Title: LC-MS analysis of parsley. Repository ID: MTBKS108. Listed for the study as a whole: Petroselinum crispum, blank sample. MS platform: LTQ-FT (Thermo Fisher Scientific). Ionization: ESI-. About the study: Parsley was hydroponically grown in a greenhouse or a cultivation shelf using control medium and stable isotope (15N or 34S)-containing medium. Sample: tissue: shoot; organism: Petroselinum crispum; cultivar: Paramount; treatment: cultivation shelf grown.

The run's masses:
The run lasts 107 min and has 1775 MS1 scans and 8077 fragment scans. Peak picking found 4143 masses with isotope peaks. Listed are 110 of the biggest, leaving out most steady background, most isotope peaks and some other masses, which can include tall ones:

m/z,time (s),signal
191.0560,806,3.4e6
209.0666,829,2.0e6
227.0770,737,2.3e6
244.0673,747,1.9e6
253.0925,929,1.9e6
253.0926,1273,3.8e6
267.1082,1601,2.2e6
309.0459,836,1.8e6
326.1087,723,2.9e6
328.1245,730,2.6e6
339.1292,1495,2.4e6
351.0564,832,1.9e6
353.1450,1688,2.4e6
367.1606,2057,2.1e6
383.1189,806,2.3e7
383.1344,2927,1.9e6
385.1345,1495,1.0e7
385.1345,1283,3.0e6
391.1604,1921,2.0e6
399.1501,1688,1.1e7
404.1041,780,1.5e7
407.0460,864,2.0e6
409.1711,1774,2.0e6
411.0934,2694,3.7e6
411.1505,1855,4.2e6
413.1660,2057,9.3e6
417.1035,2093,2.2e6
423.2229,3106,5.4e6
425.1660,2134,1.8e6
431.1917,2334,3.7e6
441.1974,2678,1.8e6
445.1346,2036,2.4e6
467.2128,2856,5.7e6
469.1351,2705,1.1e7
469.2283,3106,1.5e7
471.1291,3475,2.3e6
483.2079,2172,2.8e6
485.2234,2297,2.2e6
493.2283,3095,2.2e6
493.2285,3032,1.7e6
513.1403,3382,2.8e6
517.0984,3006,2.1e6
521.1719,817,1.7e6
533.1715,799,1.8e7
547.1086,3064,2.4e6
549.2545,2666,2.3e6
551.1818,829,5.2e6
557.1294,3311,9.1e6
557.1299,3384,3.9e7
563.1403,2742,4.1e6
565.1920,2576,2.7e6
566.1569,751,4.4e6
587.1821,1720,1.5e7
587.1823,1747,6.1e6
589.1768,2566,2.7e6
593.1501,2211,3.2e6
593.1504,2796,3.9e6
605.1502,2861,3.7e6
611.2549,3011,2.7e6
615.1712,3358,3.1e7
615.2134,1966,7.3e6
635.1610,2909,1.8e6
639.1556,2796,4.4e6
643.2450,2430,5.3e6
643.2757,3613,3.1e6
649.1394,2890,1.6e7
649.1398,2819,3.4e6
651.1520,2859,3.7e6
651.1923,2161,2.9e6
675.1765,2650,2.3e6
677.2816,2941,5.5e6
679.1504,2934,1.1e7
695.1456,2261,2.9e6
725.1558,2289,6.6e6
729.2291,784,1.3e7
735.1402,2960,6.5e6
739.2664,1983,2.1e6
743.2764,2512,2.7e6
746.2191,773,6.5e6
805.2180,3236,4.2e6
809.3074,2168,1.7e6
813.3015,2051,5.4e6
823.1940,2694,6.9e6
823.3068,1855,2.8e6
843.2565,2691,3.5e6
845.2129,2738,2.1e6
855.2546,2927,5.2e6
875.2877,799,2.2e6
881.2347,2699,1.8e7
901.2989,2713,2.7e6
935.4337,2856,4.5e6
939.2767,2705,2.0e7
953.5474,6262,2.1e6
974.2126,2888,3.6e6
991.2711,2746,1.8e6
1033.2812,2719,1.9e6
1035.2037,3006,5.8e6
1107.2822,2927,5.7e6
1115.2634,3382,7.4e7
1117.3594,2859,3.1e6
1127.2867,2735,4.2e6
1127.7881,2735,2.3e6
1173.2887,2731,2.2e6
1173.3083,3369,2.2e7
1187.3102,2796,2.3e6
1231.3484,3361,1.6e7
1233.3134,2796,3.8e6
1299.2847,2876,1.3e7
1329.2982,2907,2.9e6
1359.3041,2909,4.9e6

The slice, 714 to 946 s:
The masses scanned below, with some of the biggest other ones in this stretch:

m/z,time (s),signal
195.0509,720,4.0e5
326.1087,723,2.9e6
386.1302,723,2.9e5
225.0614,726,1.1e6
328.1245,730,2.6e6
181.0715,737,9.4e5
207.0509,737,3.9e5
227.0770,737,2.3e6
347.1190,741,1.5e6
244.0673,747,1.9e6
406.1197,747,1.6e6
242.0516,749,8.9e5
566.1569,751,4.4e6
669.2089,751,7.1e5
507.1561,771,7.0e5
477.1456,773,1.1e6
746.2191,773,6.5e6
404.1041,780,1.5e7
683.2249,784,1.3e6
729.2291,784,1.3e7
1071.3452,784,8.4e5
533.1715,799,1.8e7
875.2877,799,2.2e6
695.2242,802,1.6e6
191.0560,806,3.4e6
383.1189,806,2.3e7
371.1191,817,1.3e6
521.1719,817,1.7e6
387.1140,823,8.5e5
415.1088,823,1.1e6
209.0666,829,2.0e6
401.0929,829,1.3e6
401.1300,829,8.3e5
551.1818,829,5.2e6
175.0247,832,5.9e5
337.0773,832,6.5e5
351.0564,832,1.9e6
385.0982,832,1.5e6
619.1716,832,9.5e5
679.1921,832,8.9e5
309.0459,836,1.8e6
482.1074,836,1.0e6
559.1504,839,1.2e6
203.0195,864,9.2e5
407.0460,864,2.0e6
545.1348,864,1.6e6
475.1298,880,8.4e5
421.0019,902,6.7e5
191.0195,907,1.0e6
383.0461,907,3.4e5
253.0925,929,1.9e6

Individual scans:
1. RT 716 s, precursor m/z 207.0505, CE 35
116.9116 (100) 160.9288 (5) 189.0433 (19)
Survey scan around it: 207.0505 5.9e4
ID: Best ion formula, uncertain: C7H11O7-. Another ion of the same compound would help confirm this. Much of the strong signal is not assigned to this ion.

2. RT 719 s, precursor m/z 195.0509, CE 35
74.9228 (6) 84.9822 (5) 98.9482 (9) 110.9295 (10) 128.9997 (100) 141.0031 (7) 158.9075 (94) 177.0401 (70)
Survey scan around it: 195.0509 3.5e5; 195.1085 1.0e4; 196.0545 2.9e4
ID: Best ion formula, uncertain: C6H11O7-. Much of the strong signal is not assigned to this ion.

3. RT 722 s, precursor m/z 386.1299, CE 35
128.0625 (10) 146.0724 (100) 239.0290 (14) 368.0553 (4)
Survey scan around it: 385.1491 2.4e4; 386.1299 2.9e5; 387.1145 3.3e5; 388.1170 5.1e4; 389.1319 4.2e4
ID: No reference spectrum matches. Tentative formulas, best first: C16H25N3O4PS-, score 0.11.

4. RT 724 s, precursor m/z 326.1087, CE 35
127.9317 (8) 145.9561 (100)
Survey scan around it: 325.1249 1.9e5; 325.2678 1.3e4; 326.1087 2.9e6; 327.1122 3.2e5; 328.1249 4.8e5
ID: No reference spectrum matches. Tentative formulas, best first: C12H24NO5S2-, score 0.12.

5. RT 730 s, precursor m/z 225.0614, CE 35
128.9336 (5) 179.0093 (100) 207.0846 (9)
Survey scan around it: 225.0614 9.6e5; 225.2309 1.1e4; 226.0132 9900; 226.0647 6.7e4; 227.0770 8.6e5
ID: Best ion formula, uncertain: C7H13O8-. Much of the strong signal is not assigned to this ion.

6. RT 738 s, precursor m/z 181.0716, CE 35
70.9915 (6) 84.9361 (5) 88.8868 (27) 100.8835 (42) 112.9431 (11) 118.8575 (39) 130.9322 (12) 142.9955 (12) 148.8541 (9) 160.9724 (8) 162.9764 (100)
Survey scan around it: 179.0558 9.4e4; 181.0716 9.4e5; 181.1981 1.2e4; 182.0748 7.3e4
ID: Best ion formula, uncertain: C6H13O6-. This scan alone may not settle the call. Much of the strong signal is not assigned to this ion.

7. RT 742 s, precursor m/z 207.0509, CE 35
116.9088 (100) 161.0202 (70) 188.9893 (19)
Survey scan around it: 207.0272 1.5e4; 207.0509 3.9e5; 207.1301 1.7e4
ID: Best ion formula, uncertain: C7H11O7-. Another ion of the same compound would help confirm this. Much of the strong signal is not assigned to this ion.

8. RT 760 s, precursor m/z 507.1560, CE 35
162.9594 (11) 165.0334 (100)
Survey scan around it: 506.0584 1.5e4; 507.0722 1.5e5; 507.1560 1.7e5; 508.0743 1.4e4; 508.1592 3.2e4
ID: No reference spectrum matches. Tentative formulas, best first: C22H29N4O6P2-, score 0.32.

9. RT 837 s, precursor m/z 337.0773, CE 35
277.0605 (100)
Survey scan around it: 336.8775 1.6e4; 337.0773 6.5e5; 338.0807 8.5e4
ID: Tentatively ascorbyl glucoside, O=C1OC(C(O)CO)C(O)=C1OC1OC(CO)C(O)C(O)C1O or a related isomer (C12H18O11, [M-H]-). Much of the strong signal is not assigned to this ion.

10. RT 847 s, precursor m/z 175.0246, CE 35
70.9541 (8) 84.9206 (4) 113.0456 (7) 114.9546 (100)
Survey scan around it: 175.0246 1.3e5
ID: Best ion formula, uncertain: C6H7O6-. This scan alone may not settle the call. Much of the strong signal is not assigned to this ion.

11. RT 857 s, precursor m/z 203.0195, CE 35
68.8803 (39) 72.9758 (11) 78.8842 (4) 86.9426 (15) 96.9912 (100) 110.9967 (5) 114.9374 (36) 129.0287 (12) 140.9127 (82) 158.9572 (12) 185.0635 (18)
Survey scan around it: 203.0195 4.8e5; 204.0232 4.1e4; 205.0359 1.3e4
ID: Composition C7H7O7-; not identified further. This scan alone may not settle the call. Much of the strong signal is not assigned to this ion.

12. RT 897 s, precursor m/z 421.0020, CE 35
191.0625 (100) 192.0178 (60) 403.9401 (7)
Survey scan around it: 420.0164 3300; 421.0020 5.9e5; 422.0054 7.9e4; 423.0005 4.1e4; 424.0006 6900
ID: Likely inorganic or metal-containing ion. This scan alone may not settle the call. Confidence 0.78.

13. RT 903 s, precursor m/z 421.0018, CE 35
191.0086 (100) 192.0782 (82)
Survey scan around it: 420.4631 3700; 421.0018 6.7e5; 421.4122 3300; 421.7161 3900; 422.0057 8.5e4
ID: Likely inorganic or metal-containing ion. This scan alone may not settle the call. Confidence 0.78.

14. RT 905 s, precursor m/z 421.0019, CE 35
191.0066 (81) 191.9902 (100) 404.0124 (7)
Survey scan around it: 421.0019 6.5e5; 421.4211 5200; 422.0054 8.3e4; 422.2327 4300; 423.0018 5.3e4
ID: Likely inorganic or metal-containing ion. This scan alone may not settle the call. Confidence 0.78.

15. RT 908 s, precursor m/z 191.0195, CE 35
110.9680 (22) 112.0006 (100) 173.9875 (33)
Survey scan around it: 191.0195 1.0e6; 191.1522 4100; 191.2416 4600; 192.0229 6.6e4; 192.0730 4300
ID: Best ion formula, uncertain: C6H7O7-. Confidence 0.78.
Structure candidates for C6H8O7 [M-H]-, most likely first: Citric acid, O=C(O)CC(O)(CC(=O)O)C(=O)O (12%); other (88%)

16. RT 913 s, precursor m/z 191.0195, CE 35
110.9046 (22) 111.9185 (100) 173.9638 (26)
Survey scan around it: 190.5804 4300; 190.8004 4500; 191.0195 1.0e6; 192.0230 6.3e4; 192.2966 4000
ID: Best ion formula, uncertain: C6H7O7-. Much of the strong signal is not assigned to this ion.

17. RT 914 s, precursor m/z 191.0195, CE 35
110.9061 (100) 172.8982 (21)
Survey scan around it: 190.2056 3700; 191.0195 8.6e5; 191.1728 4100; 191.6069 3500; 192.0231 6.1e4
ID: Best ion formula, uncertain: C6H7O7-. This scan alone may not settle the call. Much of the strong signal is not assigned to this ion.

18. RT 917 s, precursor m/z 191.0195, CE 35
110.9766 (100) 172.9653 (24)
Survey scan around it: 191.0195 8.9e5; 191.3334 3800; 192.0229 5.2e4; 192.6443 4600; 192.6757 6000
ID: Best ion formula, uncertain: C6H7O7-. This scan alone may not settle the call. Much of the strong signal is not assigned to this ion.

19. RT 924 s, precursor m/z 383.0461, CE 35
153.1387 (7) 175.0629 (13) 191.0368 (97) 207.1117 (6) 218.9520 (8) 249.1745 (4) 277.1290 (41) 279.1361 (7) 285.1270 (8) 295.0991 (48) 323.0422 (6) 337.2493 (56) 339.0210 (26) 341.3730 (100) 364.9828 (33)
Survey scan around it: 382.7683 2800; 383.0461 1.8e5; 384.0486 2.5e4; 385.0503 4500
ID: Best ion formula, uncertain: C12H15O14-. Another ion of the same compound would help confirm this. Much of the strong signal is not assigned to this ion.

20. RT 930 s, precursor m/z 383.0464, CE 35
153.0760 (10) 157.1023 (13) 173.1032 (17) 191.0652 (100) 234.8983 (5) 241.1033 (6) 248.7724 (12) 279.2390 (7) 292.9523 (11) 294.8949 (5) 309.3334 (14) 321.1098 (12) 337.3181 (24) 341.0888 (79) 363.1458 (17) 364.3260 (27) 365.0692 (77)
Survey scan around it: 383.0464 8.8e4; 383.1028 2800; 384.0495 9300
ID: Best ion formula, uncertain: C12H15O14-. Another ion of the same compound would help confirm this. Much of the strong signal is not assigned to this ion.

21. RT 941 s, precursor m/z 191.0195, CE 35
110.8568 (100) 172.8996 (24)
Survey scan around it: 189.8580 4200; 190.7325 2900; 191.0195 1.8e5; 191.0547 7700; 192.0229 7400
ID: Composition C6H7O7-; not identified further. This scan alone may not settle the call. Much of the strong signal is not assigned to this ion.

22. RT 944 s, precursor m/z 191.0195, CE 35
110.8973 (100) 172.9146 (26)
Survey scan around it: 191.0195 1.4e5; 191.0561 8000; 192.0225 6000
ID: Composition C6H7O7-; not identified further. This scan alone may not settle the call. Much of the strong signal is not assigned to this ion.

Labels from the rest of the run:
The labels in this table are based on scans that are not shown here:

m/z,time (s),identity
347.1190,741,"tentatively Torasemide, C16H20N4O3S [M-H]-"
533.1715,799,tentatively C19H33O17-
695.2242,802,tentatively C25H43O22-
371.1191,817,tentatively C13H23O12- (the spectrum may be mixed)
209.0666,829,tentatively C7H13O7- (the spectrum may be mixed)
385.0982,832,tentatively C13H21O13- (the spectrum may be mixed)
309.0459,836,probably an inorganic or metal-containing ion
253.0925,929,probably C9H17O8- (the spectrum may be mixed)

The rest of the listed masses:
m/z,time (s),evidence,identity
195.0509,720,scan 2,tentatively C6H11O7- (the spectrum may be mixed)
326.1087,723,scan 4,unknown
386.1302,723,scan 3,unknown
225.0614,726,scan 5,tentatively C7H13O8- (the spectrum may be mixed)
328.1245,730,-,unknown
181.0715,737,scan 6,tentatively C6H13O6- (the spectrum may be mixed)
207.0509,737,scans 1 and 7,tentatively C7H11O7- (the spectrum may be mixed)
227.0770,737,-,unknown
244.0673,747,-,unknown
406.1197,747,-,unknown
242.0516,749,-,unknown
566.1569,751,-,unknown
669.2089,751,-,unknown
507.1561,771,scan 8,unknown
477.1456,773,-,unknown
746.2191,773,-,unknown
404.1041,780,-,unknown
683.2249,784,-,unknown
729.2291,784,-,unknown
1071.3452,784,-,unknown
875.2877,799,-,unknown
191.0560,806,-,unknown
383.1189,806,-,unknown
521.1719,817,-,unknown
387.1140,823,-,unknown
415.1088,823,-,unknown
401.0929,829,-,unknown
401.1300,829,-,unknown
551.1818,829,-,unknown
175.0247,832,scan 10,tentatively C6H7O6- (the spectrum may be mixed)
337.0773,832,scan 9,"tentatively ascorbyl glucoside or an isomer, C12H18O11 [M-H]- (the spectrum may be mixed)"
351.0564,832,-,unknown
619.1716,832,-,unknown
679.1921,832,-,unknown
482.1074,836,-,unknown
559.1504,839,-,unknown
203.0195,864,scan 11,probably C7H7O7- (the spectrum may be mixed)
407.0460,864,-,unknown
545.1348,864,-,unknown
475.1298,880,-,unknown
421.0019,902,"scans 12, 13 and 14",probably an inorganic or metal-containing ion
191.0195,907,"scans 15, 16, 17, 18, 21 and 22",tentatively C6H7O7-
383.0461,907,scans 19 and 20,tentatively C12H15O14- (the spectrum may be mixed)